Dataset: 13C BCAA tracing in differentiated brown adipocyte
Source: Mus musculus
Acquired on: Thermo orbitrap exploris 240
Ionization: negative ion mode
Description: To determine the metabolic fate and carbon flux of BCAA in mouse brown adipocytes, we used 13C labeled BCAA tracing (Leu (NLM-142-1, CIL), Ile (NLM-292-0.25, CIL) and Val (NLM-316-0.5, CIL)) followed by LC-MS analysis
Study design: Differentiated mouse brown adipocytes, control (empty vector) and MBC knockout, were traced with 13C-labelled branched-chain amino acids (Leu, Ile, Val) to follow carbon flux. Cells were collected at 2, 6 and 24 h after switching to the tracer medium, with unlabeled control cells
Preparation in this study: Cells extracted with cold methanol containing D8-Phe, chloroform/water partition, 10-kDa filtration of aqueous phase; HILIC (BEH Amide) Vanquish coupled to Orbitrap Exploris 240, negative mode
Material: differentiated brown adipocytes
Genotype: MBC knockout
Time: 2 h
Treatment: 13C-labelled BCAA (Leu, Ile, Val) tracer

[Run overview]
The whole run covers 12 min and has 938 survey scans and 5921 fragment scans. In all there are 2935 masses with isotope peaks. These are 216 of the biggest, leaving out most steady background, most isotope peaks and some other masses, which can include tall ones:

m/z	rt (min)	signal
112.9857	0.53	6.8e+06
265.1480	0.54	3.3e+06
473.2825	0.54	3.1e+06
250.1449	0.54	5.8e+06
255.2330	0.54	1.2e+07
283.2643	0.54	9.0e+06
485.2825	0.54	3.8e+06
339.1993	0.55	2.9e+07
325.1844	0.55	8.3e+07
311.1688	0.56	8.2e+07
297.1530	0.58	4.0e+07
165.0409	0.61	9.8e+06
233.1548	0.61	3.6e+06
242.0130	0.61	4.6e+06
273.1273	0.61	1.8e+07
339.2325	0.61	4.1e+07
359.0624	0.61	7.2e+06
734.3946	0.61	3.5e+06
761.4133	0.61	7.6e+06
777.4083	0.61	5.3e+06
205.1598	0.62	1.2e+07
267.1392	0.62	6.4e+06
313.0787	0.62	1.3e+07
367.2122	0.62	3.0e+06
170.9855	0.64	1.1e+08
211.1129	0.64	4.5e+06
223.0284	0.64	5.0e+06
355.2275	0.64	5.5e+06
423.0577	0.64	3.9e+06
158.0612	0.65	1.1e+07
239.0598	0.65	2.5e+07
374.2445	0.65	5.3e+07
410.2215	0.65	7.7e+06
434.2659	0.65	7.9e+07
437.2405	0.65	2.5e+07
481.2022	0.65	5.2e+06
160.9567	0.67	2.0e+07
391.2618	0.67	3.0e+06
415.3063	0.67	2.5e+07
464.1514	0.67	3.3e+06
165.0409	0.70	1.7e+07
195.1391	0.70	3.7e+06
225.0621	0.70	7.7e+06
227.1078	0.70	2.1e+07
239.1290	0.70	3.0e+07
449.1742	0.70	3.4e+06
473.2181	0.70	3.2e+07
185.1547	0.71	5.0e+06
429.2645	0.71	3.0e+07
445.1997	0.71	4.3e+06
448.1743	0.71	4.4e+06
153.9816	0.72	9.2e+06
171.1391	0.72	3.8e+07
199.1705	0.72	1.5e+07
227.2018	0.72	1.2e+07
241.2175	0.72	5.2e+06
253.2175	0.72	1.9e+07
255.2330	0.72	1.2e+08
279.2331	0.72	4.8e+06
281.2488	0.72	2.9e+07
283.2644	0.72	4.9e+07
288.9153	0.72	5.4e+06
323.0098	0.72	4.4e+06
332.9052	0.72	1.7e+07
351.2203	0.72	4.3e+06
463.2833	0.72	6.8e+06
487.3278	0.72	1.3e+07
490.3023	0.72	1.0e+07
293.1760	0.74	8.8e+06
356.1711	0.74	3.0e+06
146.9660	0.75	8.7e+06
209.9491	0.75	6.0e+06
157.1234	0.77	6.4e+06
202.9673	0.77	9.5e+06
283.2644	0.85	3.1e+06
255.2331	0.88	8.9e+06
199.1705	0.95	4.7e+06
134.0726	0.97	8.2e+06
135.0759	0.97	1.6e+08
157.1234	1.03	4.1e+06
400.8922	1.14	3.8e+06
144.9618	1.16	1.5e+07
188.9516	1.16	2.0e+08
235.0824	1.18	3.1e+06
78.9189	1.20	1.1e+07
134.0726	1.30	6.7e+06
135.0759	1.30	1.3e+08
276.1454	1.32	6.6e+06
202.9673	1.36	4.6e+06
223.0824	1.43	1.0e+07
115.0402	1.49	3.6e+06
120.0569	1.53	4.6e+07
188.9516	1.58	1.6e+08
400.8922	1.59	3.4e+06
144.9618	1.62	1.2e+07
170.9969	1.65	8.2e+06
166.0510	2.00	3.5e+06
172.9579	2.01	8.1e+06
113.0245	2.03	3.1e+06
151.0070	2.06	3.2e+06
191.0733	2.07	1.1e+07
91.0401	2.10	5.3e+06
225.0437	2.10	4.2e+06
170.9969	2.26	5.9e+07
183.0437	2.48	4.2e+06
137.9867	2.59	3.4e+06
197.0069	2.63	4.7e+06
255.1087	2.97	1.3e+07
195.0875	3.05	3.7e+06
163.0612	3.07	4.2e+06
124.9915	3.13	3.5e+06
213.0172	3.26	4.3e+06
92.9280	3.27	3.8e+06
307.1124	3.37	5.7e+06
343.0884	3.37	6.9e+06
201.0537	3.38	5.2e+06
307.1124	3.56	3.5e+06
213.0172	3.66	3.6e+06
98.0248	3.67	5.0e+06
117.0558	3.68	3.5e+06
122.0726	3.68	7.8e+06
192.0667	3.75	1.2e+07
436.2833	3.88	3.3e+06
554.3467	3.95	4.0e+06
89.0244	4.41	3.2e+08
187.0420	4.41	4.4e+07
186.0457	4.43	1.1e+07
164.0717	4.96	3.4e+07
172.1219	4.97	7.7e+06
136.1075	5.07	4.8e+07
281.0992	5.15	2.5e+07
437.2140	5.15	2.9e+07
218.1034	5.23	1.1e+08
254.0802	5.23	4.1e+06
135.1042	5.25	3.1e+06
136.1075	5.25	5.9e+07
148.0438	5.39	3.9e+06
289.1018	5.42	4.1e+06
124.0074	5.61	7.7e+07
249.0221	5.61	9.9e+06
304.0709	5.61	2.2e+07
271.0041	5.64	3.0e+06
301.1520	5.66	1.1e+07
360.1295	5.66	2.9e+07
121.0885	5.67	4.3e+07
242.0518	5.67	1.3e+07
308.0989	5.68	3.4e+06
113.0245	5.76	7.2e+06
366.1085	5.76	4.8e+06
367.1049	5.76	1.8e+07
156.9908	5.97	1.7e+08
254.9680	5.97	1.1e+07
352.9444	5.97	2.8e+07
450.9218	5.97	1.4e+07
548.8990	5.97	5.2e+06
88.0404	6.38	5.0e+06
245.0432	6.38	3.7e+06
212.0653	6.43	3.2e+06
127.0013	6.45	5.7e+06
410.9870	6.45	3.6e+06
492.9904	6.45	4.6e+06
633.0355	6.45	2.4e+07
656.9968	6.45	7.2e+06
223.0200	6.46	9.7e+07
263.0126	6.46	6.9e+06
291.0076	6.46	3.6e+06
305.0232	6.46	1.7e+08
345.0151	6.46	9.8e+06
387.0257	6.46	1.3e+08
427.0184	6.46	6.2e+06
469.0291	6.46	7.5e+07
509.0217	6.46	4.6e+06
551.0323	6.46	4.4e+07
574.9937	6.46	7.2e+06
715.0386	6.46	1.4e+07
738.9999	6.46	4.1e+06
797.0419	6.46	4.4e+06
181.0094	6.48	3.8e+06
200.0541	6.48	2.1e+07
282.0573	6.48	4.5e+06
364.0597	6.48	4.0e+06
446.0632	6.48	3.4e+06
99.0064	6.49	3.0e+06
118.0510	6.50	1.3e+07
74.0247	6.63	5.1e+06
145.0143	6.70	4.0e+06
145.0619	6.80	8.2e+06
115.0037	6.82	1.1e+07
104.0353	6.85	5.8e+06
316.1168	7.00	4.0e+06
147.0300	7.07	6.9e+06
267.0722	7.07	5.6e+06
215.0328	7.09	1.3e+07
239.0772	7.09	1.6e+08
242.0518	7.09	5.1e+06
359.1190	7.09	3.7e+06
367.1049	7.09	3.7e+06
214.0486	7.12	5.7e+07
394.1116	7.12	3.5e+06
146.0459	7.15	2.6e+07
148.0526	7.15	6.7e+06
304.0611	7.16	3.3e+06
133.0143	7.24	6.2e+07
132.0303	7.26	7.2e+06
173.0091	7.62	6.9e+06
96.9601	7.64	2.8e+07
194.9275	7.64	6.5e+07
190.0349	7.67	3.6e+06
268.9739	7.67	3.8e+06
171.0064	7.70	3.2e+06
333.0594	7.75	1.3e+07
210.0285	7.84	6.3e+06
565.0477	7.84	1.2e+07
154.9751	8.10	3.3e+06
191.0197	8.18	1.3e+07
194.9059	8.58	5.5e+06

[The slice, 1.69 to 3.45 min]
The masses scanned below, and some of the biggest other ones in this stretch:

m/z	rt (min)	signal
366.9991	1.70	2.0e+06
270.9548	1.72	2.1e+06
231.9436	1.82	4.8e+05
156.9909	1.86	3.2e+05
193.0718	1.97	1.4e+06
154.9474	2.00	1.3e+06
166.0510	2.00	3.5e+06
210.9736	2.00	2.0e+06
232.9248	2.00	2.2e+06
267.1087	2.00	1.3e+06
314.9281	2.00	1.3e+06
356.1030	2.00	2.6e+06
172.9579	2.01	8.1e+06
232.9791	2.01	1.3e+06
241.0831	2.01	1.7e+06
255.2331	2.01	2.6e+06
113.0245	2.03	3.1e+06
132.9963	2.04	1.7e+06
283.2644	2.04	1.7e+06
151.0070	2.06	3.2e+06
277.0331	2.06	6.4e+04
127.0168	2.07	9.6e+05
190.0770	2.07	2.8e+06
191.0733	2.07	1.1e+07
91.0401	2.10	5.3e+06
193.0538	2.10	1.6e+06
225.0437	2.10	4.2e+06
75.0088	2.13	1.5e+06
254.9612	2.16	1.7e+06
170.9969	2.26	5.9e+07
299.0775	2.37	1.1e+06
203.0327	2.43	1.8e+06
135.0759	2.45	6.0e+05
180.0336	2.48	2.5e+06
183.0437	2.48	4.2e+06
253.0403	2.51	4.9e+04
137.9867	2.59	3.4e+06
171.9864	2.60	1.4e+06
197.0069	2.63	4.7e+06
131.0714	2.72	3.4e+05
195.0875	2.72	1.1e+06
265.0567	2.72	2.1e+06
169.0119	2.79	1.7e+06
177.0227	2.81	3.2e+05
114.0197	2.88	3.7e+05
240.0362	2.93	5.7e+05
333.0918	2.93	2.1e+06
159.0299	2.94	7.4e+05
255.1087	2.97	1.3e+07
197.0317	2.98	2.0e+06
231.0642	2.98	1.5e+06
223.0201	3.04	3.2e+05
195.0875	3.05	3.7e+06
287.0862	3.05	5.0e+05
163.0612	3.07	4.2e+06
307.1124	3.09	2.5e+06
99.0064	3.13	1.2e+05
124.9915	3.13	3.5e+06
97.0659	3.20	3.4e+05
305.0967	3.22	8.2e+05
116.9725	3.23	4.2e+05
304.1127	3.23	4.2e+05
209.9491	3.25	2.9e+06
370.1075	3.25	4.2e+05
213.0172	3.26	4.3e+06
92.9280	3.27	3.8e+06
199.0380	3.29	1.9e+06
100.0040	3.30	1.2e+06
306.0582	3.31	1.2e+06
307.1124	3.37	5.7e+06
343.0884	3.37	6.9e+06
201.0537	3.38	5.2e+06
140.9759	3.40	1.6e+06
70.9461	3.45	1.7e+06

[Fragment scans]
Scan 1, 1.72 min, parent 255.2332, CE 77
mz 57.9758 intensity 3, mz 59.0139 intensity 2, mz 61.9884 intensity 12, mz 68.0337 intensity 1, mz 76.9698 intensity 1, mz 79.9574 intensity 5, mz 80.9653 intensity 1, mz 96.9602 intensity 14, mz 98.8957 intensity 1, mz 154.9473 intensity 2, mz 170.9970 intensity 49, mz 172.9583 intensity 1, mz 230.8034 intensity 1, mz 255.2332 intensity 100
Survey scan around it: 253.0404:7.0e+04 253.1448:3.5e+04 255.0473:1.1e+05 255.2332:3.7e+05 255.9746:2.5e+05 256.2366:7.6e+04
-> Ion formula probably C16H31O2-.

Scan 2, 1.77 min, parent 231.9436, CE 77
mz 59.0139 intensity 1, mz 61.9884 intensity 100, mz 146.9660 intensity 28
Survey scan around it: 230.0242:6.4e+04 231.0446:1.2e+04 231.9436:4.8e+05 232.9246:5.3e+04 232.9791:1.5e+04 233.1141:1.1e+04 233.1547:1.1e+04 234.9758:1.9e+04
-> Likely inorganic or metal-containing ion.

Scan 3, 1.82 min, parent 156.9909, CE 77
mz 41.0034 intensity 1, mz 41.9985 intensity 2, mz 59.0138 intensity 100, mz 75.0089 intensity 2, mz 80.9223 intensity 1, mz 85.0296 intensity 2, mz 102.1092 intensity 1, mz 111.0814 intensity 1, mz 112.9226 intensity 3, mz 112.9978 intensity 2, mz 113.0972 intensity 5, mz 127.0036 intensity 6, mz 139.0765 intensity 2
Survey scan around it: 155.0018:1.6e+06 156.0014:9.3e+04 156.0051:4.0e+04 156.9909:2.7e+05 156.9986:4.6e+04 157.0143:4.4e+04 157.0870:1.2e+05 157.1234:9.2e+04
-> Neutral losses: H3PO4 to 59.0138. Small ions: 59.0138 C2H3O2-. Formula: undetermined. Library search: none. The spectrum may be mixed.

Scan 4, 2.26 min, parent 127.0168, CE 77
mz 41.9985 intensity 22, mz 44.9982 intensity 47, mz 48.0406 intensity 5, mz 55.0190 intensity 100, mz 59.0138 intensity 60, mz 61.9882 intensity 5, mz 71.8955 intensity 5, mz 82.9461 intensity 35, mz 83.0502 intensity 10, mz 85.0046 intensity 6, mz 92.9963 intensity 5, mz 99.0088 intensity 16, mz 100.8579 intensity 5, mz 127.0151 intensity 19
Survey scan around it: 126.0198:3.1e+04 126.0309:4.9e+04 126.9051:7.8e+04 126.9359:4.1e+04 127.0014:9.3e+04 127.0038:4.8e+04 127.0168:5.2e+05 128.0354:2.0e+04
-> [M+Cl]- of C3H8O3, probably Glycerol, OCC(O)CO.
Ranked candidates for C3H8O3 [M+Cl]-: Glycerol, OCC(O)CO: 74%; something else: 26%
Fragment ions: 44.9982 CHO2-; 55.0190 C3H3O-; 59.0138 C2H3O2-

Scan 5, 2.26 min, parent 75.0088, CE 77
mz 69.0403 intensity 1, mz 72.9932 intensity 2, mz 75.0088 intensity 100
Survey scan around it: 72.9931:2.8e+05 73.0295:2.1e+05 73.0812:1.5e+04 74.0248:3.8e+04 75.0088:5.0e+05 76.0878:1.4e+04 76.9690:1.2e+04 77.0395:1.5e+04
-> Ion formula C2H3O3-; adduct and structure open. A better scan would help confirm this.

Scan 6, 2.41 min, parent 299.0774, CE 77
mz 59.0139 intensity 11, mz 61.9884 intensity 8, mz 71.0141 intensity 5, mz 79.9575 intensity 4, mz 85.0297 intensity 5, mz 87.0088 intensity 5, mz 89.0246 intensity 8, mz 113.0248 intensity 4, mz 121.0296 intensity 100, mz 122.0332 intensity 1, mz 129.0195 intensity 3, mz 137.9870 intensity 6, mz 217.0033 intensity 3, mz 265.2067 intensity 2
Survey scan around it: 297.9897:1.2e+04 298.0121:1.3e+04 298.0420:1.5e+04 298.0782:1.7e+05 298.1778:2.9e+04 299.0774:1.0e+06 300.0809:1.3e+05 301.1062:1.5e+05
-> Ion formula probably C13H15O8-.
Ranked candidates: [(2R,3S,4S)-3,4,5-trihydroxyoxolan-2-yl]methyl benzoate, O=C(OCC1OC(O)C(O)C1O)c1ccccc1 as [M+HCOO]-: 18%; [(3R,4R,5R)-2,4,5-trihydroxyoxan-3-yl] benzoate, O=C(OC1C(O)OCC(O)C1O)c1ccccc1 as [M+HCOO]-: 6%; [(3R,4R,5R,6R)-4,5,6-trihydroxyoxan-3-yl] benzoate, O=C(OC1COC(O)C(O)C1O)c1ccccc1 as [M+HCOO]-: 6%; [(2R,3R,5S,6R)-1,2,3,4,5,6-hexahydroxycyclohexyl] benzoate, O=C(OC1(O)C(O)C(O)C(O)C(O)C1O)c1ccccc1 as [M-H]-: 4%; O=C(OC1(O)OC(CO)C(O)C(O)C1O)c1ccccc1 as [M-H]-: 4%; something else: 62%
Fragment ions: 59.0139 C2H3O2-; 71.0141 C3H3O2-; 85.0297 C4H5O2-; 87.0088 C3H3O3-; 89.0246 C3H5O3-; 121.0296 C7H5O2-

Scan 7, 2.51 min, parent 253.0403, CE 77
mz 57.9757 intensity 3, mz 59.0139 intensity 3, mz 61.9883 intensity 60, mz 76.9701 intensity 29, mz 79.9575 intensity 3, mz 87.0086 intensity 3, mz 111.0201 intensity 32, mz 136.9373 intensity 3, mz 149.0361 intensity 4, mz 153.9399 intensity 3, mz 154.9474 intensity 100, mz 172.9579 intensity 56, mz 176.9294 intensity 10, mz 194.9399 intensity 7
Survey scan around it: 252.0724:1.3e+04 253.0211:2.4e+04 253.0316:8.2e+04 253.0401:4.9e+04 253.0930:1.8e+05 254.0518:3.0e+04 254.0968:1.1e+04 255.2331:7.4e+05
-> Likely inorganic or metal-containing ion. The spectrum may be mixed.

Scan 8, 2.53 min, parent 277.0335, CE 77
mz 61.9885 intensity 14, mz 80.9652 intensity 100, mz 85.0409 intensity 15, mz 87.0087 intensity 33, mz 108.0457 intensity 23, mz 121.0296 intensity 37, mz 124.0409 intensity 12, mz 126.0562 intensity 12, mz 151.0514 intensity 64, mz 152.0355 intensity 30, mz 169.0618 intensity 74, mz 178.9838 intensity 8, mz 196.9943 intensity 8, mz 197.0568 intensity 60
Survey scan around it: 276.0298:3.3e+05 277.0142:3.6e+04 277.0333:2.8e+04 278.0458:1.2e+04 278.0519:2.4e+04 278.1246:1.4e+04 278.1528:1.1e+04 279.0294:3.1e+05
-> Small ions: 169.0618 C7H9N2O3-, 126.0562 C6H8NO2-, 124.0409 C6H6NO2-, 87.0087 C3H3O3-, 85.0409 C3H5N2O-. Formula: undetermined. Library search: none. The spectrum may be mixed.

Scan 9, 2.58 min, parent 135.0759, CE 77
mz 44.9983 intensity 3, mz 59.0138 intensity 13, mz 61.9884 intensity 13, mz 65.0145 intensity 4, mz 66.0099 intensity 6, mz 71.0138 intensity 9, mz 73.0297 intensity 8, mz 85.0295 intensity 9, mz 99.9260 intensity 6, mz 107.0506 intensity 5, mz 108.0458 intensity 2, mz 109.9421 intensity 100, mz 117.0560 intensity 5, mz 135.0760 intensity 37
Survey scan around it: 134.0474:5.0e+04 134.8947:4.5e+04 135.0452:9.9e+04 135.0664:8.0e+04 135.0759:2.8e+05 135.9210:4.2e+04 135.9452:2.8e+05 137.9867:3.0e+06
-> Small ions: 73.0297 C3H5O2-, 59.0138 C2H3O2-. Formula: undetermined. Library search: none.

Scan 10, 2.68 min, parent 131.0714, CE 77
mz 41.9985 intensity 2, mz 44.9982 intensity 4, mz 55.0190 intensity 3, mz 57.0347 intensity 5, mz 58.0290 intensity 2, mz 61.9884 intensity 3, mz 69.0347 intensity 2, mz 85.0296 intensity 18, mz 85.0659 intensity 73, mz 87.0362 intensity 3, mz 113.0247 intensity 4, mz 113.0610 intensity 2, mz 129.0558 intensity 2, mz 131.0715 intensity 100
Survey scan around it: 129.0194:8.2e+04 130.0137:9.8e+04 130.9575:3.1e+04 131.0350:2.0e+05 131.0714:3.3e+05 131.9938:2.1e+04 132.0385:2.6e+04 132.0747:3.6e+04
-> Ion formula C6H11O3-; adduct and structure open.
Fragment ions: 44.9982 CHO2-; 55.0190 C3H3O-; 57.0347 C3H5O-; 85.0296 C4H5O2-; 85.0659 C5H9O-; 131.0715 C6H11O3- precursor

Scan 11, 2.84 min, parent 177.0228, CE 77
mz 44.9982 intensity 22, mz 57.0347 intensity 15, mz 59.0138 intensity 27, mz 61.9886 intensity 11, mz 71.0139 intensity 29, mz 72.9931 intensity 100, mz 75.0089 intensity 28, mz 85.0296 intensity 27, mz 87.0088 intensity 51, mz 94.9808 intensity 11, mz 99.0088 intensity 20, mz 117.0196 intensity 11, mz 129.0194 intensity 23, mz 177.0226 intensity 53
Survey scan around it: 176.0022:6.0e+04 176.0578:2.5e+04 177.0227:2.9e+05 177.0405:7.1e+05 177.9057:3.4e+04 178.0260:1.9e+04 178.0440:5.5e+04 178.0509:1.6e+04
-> Ion formula C6H9O4S-; adduct and structure open.
Fragment ions: 44.9982 CHO2-; 57.0347 C3H5O-; 59.0138 C2H3O2-; 71.0139 C3H3O2-; 72.9931 C2HO3-; 75.0089 C2H3O3-; 85.0296 C4H5O2-; 87.0088 C3H3O3-; 94.9808 CH3O3S-; 99.0088 C4H3O3-; 117.0196 C4H5O4-; 129.0194 C5H5O4-; 177.0226 C6H9O4S- precursor

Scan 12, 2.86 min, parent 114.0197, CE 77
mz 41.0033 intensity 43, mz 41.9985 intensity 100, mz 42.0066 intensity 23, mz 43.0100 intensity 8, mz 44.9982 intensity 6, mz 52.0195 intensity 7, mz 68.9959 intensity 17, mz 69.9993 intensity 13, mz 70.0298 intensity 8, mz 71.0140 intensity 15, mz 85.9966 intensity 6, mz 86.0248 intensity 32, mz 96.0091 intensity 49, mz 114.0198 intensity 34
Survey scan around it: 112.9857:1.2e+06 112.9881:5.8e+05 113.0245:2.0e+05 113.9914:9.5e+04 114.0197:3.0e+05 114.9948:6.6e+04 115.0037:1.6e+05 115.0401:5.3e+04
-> Likely formula C4H5NO3 ([M-H]-, ion C4H4NO3-).
Ranked candidates for C4H5NO3 [M-H]-: 1H-pyrrole-2,3,5-triol, Oc1cc(O)c(O)[nH]1: 11%; 4-hydroxypyrrolidine-2,3-dione, O=C1NCC(O)C1=O: 7%; 1-hydroxypyrrole-2,5-diol, Oc1ccc(O)n1O: 4%; something else: 78%
Fragment ions: 41.0033 C2HO-; 41.9985 CNO-; 44.9982 CHO2-; 52.0195 C3H2N-; 70.0298 C3H4NO-; 71.0140 C3H3O2-; 86.0248 C3H4NO2-; 96.0091 C4H2NO2-; 114.0198 C4H4NO3- precursor

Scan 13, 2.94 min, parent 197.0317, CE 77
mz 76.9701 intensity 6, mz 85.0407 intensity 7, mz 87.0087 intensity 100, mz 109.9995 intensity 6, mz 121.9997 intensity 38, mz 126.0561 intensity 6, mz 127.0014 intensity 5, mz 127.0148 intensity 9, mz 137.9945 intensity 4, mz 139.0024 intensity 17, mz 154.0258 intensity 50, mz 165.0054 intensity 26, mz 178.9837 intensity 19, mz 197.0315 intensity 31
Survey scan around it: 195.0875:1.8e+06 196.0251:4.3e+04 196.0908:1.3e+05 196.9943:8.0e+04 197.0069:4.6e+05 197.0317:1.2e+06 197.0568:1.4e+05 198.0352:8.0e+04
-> Ion formula C6H5N4O4-; adduct and structure open.
Fragment ions: 85.0407 C3H5N2O-; 87.0087 C3H3O3-; 109.9995 C3N3O2-; 121.9997 C4N3O2-; 127.0148 C4H3N2O3-; 137.9945 C4N3O3-; 139.0024 C4HN3O3-•; 154.0258 C5H4N3O3-; 197.0315 C6H5N4O4- precursor

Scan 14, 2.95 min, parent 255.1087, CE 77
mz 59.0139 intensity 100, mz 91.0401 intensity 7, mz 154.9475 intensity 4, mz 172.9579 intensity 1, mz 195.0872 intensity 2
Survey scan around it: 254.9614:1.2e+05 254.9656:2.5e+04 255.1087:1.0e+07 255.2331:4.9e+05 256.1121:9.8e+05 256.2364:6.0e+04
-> Ion formula probably C9H19O8-.
Fragment ions: 59.0139 C2H3O2-; 91.0401 C3H7O3-

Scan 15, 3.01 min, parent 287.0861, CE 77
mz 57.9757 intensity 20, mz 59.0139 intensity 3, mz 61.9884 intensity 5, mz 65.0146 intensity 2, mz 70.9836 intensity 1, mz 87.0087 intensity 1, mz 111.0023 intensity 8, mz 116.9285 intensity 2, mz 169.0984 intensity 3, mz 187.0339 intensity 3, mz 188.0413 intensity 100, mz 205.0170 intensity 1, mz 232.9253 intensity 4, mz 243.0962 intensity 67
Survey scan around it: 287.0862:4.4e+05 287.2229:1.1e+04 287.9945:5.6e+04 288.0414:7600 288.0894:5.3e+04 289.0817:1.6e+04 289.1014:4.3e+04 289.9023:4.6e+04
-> Likely formula C15H16N2O2S ([M-H]-, ion C15H15N2O2S-).
Fragment ions: 57.9757 CNS-; 111.0023 C4H3N2S-; 188.0413 C10H8N2S-•; 243.0962 C14H15N2S-

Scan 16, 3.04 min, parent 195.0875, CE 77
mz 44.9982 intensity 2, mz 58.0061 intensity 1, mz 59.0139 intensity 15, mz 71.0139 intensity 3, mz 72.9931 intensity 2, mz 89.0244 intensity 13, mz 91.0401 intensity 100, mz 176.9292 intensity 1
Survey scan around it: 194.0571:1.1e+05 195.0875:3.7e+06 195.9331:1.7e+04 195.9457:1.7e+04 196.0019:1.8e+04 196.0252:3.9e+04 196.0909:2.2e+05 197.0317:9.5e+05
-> Ion formula C7H15O6-; adduct and structure open.
Ranked candidates for C7H16O6 [M-H]-: 3-(2,3-dihydroxypropoxymethoxy)propane-1,2-diol, OCC(O)COCOCC(O)CO: 20%; 2-(1,3-dihydroxypropan-2-yloxymethoxy)propane-1,3-diol, OCC(CO)OCOC(CO)CO: 5%; something else: 75%
Fragment ions: 59.0139 C2H3O2-; 89.0244 C3H5O3-; 91.0401 C3H7O3-

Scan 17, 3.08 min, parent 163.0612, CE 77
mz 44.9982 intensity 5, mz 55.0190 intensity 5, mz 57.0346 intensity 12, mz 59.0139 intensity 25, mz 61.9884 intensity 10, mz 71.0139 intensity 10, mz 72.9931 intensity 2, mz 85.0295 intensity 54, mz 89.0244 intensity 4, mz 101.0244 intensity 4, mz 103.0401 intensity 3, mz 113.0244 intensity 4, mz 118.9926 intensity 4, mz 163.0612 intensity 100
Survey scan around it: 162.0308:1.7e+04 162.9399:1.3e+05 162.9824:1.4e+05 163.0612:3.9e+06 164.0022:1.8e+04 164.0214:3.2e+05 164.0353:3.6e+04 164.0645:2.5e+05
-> Ion formula C6H11O5-; adduct and structure open.
Fragment ions: 44.9982 CHO2-; 55.0190 C3H3O-; 57.0346 C3H5O-; 59.0139 C2H3O2-; 71.0139 C3H3O2-; 72.9931 C2HO3-; 85.0295 C4H5O2-; 89.0244 C3H5O3-; 101.0244 C4H5O3-; 103.0401 C4H7O3-; 113.0244 C5H5O3-; 163.0612 C6H11O5- precursor

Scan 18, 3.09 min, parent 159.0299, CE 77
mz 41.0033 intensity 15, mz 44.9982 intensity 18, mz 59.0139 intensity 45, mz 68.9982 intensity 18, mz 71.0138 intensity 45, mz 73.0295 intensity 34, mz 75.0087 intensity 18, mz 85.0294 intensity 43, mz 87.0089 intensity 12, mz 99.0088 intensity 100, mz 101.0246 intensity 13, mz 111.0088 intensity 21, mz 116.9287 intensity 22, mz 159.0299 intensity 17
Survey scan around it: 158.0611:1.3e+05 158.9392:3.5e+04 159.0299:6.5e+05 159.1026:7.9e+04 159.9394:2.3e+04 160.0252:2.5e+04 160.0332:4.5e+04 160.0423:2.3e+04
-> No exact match. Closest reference: 1,6-anhydro-b-glucose, OC1C2COC(O2)C(O)C1O ([M-H]- 161.0455), shifted by -2.0157 (-H2). 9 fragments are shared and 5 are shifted. Likely C6H8O5, observed as [M-H]-. Treat the relationship as a lead only.
Fragment ions: 59.0139 C2H3O2-; 68.9982 C3HO2-; 71.0138 C3H3O2-; 73.0295 C3H5O2-; 85.0294 C4H5O2-; 87.0089 C3H3O3-; 99.0088 C4H3O3-; 101.0246 C4H5O3-; 111.0088 C5H3O3-; 159.0299 C6H7O5- precursor

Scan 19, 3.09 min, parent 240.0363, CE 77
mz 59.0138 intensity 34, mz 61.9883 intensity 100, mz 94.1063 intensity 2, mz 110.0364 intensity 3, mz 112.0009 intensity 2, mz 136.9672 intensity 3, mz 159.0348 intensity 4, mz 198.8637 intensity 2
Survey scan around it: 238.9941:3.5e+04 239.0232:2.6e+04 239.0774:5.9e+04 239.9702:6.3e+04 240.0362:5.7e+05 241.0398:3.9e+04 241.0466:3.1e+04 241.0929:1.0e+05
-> Ion formula probably C6H10NO9-.
Fragment ions: 59.0138 C2H3O2-

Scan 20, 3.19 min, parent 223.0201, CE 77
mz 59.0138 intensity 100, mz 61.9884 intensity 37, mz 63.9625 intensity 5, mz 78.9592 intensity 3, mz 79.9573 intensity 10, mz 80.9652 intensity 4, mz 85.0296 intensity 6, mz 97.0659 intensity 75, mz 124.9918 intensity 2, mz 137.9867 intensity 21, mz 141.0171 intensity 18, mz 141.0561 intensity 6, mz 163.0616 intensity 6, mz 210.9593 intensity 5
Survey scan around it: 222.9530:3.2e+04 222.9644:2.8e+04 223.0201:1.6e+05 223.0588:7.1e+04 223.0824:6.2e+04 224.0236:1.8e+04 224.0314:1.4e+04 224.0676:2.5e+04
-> Formula: undetermined. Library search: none. The spectrum may be mixed.

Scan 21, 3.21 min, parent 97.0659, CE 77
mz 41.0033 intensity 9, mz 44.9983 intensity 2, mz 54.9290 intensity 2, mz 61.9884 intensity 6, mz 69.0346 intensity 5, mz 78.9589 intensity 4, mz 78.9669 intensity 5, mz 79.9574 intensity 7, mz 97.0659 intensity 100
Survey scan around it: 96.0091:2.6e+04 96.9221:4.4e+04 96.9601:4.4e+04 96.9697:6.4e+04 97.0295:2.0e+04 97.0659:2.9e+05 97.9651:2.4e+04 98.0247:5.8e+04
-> Ion formula probably C6H9O-.

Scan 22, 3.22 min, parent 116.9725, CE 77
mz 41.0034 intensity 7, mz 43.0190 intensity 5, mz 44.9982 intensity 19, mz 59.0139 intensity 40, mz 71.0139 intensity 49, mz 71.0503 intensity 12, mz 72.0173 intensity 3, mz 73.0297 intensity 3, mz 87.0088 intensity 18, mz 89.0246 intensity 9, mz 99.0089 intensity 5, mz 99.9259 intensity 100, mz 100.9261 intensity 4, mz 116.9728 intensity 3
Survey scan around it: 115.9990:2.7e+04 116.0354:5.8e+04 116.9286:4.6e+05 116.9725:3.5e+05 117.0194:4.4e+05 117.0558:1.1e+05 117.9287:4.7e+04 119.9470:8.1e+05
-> Formula: undetermined. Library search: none. The spectrum may be mixed.

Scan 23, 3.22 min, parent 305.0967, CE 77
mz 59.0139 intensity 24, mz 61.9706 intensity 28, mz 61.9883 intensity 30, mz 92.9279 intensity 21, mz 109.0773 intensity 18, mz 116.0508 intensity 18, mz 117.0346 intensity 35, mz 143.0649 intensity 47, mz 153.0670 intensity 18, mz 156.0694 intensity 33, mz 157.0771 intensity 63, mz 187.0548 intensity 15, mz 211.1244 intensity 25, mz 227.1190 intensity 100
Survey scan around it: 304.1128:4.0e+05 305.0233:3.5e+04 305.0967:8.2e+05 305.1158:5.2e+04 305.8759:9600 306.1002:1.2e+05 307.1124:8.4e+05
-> Ion formula C15H17N2O3S-; adduct and structure open.
Fragment ions: 59.0139 C2H3O2-; 109.0773 C6H9N2-; 116.0508 C8H6N-; 117.0346 C8H5O-; 143.0649 C6H11N2S-; 153.0670 C7H9N2O2-; 156.0694 C10H8N2-•; 157.0771 C10H9N2-; 187.0548 C7H11N2O2S-; 211.1244 C14H15N2-; 227.1190 C14H15N2O-

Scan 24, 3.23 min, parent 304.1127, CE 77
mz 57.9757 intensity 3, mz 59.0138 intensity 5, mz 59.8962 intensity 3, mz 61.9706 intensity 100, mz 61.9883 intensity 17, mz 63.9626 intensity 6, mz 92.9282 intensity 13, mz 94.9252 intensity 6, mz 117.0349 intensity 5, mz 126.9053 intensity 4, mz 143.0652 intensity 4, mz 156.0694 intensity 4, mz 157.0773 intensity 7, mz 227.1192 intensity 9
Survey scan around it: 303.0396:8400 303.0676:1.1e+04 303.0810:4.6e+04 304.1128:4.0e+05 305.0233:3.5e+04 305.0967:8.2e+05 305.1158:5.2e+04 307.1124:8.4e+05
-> Ion formula probably C15H18N3O2S-.
Fragment ions: 59.0138 C2H3O2-; 117.0349 C8H5O-; 157.0773 C10H9N2-; 227.1192 C14H15N2O-

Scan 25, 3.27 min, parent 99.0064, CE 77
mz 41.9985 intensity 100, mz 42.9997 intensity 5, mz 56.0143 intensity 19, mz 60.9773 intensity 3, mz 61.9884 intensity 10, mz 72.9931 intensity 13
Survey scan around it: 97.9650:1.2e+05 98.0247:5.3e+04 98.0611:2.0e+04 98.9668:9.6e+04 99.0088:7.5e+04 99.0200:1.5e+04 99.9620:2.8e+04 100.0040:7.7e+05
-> Formula: undetermined. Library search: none. The spectrum may be mixed.

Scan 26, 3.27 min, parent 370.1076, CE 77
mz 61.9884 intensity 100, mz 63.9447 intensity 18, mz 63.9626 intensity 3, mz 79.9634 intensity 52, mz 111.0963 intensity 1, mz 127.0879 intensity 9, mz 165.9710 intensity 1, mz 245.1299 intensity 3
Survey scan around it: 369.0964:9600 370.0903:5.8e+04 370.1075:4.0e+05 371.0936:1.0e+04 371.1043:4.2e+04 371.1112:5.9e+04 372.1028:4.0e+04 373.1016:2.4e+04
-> Ion formula probably C15H20N3O6S-. A better scan would help confirm this.
Fragment ions: 127.0879 C6H11N2O-

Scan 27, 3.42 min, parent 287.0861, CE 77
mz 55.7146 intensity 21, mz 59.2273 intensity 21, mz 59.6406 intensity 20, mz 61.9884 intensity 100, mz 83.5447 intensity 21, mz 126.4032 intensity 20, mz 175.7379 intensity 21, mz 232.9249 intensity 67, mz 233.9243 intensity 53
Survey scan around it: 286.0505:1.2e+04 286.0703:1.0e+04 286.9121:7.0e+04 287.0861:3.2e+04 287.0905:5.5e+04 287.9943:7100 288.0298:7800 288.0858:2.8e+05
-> Ion formula probably C15H15N2O2S-. This ion alone may not settle the call. Much of the strong signal is not assigned to this ion. The spectrum may be mixed.

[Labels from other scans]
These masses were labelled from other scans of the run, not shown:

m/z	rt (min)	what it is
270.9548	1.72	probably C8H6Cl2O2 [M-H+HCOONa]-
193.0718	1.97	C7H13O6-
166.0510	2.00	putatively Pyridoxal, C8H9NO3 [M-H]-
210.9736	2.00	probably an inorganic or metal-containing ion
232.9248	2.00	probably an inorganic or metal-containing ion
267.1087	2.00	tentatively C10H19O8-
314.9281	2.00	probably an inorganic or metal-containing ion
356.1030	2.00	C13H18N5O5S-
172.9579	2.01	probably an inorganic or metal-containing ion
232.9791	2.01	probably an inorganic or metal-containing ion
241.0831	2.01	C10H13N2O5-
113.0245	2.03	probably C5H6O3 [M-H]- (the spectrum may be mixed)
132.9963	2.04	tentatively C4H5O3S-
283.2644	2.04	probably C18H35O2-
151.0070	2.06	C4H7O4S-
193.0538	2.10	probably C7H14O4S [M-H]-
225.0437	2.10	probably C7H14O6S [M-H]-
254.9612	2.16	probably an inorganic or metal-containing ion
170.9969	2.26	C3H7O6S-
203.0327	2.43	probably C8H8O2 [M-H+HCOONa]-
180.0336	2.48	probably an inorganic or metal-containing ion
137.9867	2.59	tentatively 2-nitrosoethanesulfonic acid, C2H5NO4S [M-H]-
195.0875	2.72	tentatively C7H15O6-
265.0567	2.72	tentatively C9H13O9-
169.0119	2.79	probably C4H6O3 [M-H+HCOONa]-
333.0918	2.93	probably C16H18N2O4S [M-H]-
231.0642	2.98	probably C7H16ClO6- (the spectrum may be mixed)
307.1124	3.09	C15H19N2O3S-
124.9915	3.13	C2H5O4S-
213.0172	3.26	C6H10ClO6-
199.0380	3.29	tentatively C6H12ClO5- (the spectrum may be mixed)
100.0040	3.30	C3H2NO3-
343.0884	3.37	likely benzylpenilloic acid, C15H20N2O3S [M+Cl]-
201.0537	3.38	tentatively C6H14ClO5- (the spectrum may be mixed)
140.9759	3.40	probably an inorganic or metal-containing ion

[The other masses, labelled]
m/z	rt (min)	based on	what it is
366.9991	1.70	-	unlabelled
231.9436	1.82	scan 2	probably an inorganic or metal-containing ion
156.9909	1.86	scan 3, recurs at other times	unlabelled (perhaps background, or a peak's tail)
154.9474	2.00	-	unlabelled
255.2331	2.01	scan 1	tentatively C16H31O2-
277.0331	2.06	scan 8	unlabelled
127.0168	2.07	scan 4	likely Glycerol, C3H8O3 [M+Cl]-
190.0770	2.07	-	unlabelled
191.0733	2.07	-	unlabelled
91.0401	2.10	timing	probably [M-H]- of the molecule that gives 127.0168 (likely Glycerol)
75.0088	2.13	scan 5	probably C2H3O3-
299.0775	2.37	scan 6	tentatively C13H15O8-
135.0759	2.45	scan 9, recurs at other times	unlabelled (perhaps background, or a peak's tail)
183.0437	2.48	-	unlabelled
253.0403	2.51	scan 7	probably an inorganic or metal-containing ion
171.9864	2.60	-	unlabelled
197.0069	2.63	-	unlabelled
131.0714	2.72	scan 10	C6H11O3-
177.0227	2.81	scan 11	C6H9O4S-
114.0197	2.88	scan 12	probably C4H5NO3 [M-H]-
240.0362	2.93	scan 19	tentatively C6H10NO9-
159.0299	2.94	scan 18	probably C6H8O5 [M-H]-
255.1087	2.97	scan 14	tentatively C9H19O8-
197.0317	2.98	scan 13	C6H5N4O4-
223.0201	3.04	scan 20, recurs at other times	unlabelled (perhaps background, or a peak's tail)
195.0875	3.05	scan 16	C7H15O6-
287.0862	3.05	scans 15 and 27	probably C15H16N2O2S [M-H]-
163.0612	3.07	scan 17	C6H11O5-
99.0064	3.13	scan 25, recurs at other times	unlabelled (perhaps background, or a peak's tail)
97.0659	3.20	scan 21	tentatively C6H9O-
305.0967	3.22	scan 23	C15H17N2O3S-
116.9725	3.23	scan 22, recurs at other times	unlabelled (perhaps background, or a peak's tail)
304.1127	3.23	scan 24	tentatively C15H18N3O2S-
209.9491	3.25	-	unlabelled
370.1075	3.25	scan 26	tentatively C15H20N3O6S-
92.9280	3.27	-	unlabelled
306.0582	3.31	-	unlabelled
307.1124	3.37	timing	probably [M-H]- of the molecule that gives 343.0884 (likely benzylpenilloic acid)
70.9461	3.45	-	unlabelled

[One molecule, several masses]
- At 2.07 min, 2 masses probably come from one molecule, likely Glycerol (C3H8O3): 127.0168 [M+Cl]- and 91.0401 [M-H]-.
- At 3.37 min, 2 masses probably come from one molecule, likely benzylpenilloic acid (C15H20N2O3S): 343.0884 [M+Cl]- and 307.1124 [M-H]-.